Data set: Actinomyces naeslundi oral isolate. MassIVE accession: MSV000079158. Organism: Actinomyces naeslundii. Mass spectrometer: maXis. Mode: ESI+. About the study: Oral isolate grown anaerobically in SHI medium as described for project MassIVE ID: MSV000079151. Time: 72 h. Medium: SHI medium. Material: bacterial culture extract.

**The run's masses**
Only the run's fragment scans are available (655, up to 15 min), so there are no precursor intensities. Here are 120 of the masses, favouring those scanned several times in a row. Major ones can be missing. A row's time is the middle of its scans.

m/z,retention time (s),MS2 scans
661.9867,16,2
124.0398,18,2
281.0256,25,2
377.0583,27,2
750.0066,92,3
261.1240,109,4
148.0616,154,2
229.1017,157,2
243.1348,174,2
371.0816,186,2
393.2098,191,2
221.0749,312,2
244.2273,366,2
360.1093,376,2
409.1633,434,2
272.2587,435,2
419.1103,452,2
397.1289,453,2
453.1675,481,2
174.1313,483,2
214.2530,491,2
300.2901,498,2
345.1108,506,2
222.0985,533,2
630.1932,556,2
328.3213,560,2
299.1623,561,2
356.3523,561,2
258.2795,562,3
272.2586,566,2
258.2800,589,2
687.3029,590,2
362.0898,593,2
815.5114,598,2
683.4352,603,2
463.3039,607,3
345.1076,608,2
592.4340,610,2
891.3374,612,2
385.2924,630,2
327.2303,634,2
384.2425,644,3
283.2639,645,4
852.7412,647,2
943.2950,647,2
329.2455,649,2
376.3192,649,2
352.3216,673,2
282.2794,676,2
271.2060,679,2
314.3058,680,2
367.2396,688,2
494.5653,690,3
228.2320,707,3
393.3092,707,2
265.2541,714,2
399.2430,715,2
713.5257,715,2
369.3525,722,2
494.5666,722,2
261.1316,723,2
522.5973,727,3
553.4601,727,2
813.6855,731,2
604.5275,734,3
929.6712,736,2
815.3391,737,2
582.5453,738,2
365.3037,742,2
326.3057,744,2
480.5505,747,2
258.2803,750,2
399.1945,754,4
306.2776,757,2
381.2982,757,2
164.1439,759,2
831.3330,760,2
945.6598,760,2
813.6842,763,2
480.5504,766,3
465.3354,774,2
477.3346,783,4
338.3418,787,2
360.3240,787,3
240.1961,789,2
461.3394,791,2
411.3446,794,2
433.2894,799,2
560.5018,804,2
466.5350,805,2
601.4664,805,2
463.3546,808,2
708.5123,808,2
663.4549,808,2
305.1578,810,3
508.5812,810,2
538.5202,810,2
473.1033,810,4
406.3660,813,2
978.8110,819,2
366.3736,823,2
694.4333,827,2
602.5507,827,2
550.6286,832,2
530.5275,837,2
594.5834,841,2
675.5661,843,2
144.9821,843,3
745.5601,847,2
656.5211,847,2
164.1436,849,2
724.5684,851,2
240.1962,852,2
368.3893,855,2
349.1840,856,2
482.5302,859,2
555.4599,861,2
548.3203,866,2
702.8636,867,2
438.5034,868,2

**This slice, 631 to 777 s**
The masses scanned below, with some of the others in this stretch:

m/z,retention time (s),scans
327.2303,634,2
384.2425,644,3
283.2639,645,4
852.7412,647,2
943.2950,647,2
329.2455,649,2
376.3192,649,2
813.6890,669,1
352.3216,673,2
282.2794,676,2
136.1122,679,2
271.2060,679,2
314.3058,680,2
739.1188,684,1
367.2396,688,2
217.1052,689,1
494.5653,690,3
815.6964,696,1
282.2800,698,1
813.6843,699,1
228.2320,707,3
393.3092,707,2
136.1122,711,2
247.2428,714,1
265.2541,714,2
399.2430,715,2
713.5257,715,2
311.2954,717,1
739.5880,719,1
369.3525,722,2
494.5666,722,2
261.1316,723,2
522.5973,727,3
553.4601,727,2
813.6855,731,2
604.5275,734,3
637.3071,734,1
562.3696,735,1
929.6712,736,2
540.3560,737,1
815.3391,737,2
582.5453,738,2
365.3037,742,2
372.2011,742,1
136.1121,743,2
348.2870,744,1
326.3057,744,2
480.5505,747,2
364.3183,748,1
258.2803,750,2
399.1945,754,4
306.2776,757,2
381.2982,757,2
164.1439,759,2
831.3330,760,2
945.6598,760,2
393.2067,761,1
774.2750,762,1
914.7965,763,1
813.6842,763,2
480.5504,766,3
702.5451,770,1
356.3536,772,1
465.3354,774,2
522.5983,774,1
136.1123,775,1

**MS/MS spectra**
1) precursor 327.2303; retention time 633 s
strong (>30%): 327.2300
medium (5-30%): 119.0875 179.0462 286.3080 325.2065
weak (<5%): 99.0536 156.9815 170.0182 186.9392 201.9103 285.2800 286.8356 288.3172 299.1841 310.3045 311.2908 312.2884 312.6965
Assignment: Tentative composition C20H32NaO2+. This ion alone may not settle the call.

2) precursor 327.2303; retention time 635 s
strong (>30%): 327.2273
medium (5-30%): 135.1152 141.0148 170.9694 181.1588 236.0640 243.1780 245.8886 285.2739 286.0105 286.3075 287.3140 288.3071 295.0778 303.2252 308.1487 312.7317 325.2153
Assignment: Tentative composition C20H32NaO2+. This ion alone may not settle the call.

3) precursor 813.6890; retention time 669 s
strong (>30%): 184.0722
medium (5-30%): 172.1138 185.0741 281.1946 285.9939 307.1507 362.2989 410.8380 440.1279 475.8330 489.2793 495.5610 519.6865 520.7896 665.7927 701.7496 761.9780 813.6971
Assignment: Tentative composition C47H94N2O6P+.

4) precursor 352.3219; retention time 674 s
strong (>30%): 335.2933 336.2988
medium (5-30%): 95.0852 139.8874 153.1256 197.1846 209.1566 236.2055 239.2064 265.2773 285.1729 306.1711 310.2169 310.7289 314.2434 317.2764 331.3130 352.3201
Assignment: Tentative composition C22H42NO2+. Estimated probability 0.57.
Fragment ions:
352.3201: precursor
335.2933: C22H39O2+ loss of NH3
95.0852: C7H11+

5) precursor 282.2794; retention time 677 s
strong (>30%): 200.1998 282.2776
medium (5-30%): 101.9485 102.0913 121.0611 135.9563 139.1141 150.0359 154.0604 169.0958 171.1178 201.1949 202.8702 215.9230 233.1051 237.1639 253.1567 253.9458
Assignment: The ion is C18H36NO+. A better scan would help confirm this. Estimated probability 0.91.
Fragment ions:
282.2776: precursor
200.1998: C12H26NO+ loss of C6H10
102.0913: C5H12NO+

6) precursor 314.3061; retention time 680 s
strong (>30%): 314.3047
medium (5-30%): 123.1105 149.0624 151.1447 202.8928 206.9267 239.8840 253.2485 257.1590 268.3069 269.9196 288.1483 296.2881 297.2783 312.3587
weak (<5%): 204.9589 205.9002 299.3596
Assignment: Tentative composition C19H40NO2+.

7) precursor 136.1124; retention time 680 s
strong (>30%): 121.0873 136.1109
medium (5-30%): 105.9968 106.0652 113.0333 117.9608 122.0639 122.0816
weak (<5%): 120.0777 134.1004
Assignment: The ion is C9H14N+.

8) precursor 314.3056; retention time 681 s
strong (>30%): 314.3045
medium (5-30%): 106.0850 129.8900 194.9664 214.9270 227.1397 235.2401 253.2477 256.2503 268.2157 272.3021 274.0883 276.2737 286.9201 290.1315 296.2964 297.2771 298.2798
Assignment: Tentative composition C19H40NO2+.

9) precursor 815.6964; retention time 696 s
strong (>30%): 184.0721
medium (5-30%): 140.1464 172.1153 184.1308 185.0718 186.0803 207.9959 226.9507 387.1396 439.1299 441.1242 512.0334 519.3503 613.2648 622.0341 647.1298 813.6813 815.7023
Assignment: A weak lead: SM 42:2;O2, C47H93N2O6P, [M+H]+. What was isolated is the M+2 isotope of that ion. Estimated probability 0.60.

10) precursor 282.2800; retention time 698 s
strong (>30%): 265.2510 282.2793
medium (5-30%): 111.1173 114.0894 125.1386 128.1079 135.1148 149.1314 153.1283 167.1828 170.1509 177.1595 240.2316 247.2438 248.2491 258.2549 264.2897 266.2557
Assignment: The ion is C18H36NO+.

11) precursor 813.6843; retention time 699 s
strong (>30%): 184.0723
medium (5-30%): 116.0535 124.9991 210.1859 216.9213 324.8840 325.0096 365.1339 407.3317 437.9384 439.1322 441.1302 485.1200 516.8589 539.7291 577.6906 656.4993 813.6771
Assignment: Likely the lipid SM 42:2;O2 (C47H93N2O6P, [M+H]+). Estimated probability 0.74.
Fragment ions:
813.6771: precursor
656.4993: C37H71NO6P+
184.0723: C5H15NO4P+
124.9991: C2H6O4P+

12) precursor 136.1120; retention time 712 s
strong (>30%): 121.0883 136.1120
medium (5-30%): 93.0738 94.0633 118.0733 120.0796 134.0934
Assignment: The ion is C9H14N+. Estimated probability 0.92.
Fragment ions:
136.1120: precursor
121.0883: C8H11N+•
120.0796: C8H10N+ loss of CH4

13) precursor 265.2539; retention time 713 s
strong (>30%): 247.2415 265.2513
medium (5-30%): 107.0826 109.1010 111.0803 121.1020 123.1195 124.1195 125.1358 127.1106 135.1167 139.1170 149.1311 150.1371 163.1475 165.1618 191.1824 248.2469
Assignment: The ion is C18H33O+. Estimated probability 1.00. Likely class: Fatty Acyls.
Fragment ions:
265.2513: precursor
247.2415: C18H31+ loss of H2O
163.1475: C12H19+
149.1311: C11H17+
135.1167: C10H15+
127.1106: C8H15O+
111.0803: C7H11O+
109.1010: C8H13+

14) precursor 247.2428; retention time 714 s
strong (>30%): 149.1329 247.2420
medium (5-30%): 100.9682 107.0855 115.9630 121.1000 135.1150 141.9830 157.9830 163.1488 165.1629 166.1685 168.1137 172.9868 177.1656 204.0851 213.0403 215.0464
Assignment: Tentative composition C18H31+.

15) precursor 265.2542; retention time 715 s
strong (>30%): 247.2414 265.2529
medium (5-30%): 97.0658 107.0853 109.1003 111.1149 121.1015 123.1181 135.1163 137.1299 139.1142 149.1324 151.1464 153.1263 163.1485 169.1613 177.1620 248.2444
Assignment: The ion is C18H33O+. Estimated probability 1.00. Likely class: Fatty Acyls.
Fragment ions:
265.2529: precursor
247.2414: C18H31+ loss of H2O
177.1620: C13H21+ loss of C5H12O
153.1263: C10H17O+
149.1324: C11H17+
135.1163: C10H15+
121.1015: C9H13+
109.1003: C8H13+
107.0853: C8H11+

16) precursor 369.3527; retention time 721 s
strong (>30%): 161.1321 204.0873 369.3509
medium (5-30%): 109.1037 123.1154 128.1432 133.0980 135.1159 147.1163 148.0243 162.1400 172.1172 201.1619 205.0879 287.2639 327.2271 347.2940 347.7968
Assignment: Tentative composition C27H45+. A better scan would help confirm this. Much of the strong signal is not assigned to this ion.

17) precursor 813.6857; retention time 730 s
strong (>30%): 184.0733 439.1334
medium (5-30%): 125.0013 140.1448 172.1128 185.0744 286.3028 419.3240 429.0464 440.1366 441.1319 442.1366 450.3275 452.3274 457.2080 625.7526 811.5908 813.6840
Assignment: Ion C47H94N2O6P+, likely [M+H]+ of C47H93N2O6P; structure open. Estimated probability 0.78. Likely class: Sphingolipids.
Fragment ions:
813.6840: precursor
419.3240: C25H43N2O3+
184.0733: C5H15NO4P+

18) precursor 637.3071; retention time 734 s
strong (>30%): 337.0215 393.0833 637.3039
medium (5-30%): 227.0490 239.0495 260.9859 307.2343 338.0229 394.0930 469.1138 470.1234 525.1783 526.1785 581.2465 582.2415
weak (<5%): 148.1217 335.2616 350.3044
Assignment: Tentative composition C33H51O8P2+. Estimated probability 0.58.
Possible structures for C33H50O8P2 [M+H]+ (probability):
CC(C)(C)c1ccc(OP2(=O)OCC3(CO2)COP(=O)(Oc2ccc(C(C)(C)C)cc2C(C)(C)C)OC3)c(C(C)(C)C)c1 47%
something else 53%
Fragment ions:
637.3039: precursor
525.1783: C25H35O8P2+
470.1234: C21H28O8P2+•
469.1138: C21H27O8P2+
394.0930: C15H24O8P2+•
393.0833: C15H23O8P2+
337.0215: C11H15O8P2+
260.9859: C12H7O3P2+

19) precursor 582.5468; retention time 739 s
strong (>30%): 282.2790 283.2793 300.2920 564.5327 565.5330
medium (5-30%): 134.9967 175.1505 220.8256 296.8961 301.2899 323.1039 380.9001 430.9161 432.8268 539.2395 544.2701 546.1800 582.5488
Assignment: Likely the lipid Cer 36:1;O3 (C36H71NO4, [M+H]+). Much of the strong signal is not assigned to this ion.

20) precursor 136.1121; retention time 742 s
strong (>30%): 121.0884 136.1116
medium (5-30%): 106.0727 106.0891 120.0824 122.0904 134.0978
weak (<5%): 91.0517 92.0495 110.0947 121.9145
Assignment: The ion is C9H14N+. Estimated probability 1.00. Likely class: Pyridines and derivatives.
Fragment ions:
136.1116: precursor
121.0884: C8H11N+•
92.0495: C6H6N+ loss of C3H8

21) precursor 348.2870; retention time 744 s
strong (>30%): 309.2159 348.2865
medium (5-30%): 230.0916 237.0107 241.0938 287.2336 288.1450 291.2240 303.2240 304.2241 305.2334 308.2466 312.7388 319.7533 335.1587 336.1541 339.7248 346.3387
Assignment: Tentative composition C20H39NNaO2+. This ion alone may not settle the call. Much of the strong signal is not assigned to this ion.

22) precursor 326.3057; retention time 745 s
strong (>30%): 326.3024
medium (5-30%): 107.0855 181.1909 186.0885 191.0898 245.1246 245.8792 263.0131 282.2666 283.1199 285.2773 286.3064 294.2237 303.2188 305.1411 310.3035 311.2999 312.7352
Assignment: Tentative composition C20H40NO2+.

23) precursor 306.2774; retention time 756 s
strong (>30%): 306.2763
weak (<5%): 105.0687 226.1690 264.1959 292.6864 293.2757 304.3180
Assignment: Tentative composition C18H37NNaO+. This ion alone may not settle the call.

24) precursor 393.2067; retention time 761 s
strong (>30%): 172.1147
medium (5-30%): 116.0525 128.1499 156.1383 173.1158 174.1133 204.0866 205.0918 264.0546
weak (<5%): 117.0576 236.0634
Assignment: Ion C18H37N2OS3+, likely [M+H]+ of C18H36N2OS3; structure open. Estimated probability 0.83.
Possible structures for C18H36N2OS3 [M+H]+ (probability):
CCCCN(CCCC)C(=O)SSC(=S)N(CCCC)CCCC (in silico) 19%
something else 81%
Fragment ions:
264.0546: C10H18NOS3+
204.0866: C9H18NS2+
172.1147: C9H18NS+
156.1383: C9H18NO+
116.0525: C5H10NS+

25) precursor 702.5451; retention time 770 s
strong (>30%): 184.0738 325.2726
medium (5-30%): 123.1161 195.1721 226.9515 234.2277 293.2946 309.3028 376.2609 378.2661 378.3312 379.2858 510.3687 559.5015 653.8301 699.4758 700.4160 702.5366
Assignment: Tentative composition C39H77NO7P+.

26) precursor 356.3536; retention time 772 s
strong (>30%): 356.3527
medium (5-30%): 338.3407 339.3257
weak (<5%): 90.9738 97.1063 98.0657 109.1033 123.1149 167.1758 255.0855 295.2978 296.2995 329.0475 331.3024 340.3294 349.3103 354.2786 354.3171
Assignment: Ion C22H46NO2+, likely [M+H]+ of C22H45NO2; structure open. Estimated probability 0.89.
Possible structures for C22H45NO2 [M+H]+ (probability):
Arachidoyl Ethanolamide, CCCCCCCCCCCCCCCCCCCC(=O)NCCO 21%
something else 79%
Fragment ions:
356.3527: precursor
339.3257: C22H43O2+ loss of NH3
338.3407: C22H44NO+ loss of H2O
295.2978: C20H39O+ loss of C2H7NO

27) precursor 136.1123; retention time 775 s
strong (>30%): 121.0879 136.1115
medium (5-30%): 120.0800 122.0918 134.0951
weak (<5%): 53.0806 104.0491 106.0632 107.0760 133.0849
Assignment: The ion is C9H14N+. Estimated probability 1.00. Likely class: Pyridines and derivatives.
Fragment ions:
136.1115: precursor
121.0879: C8H11N+•
120.0800: C8H10N+ loss of CH4

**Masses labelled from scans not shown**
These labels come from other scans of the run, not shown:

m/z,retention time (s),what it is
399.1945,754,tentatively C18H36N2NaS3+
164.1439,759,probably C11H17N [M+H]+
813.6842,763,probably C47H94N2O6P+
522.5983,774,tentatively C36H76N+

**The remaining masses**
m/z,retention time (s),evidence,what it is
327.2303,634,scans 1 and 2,tentatively C20H32NaO2+
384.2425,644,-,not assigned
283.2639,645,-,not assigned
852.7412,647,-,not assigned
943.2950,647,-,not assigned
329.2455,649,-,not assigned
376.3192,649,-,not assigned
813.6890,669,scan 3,tentatively C47H94N2O6P+
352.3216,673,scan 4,tentatively C22H42NO2+
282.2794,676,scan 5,probably C18H36NO+
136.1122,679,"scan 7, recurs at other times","probably C9H14N+ (perhaps background, or a peak's tail)"
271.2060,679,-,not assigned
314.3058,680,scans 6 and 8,tentatively C19H40NO2+
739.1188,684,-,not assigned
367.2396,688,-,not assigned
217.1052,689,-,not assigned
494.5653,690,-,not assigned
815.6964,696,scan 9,perhaps an isotope peak of C47H94N2O6P+
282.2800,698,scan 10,probably C18H36NO+
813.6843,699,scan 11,"likely SM 42:2;O2, C47H93N2O6P [M+H]+"
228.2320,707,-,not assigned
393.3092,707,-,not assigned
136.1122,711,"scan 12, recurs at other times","C9H14N+ (perhaps background, or a peak's tail)"
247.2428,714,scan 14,tentatively C18H31+
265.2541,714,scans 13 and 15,C18H33O+
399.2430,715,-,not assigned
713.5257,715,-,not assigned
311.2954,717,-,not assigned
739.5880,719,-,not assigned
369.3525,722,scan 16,tentatively C27H45+ (the spectrum may be mixed)
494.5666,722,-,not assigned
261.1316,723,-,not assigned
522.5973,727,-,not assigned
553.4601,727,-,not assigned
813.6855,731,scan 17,probably C47H93N2O6P [M+H]+
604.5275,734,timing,probably [M+Na]+ of the molecule that gives 582.5453 (likely Cer 36:1;O3)
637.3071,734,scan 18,tentatively C33H51O8P2+
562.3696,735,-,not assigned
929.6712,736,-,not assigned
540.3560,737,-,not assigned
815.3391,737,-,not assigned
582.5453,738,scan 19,"likely Cer 36:1;O3, C36H71NO4 [M+H]+ (the spectrum may be mixed)"
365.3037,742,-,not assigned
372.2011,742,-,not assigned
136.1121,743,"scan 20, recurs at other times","C9H14N+ (perhaps background, or a peak's tail)"
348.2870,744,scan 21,tentatively C20H39NNaO2+ (the spectrum may be mixed)
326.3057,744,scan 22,tentatively C20H40NO2+
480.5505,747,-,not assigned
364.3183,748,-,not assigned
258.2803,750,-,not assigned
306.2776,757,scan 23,tentatively C18H37NNaO+
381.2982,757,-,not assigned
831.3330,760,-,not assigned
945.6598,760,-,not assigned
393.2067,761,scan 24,probably C18H36N2OS3 [M+H]+
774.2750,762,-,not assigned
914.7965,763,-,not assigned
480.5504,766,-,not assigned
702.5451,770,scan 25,tentatively C39H77NO7P+
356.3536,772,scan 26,probably C22H45NO2 [M+H]+
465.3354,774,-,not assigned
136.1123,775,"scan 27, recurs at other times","C9H14N+ (perhaps background, or a peak's tail)"

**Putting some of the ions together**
- At 738 s, 2 masses probably come from one molecule, likely Cer 36:1;O3 (C36H71NO4): 582.5453 [M+H]+ and 604.5275 [M+Na]+.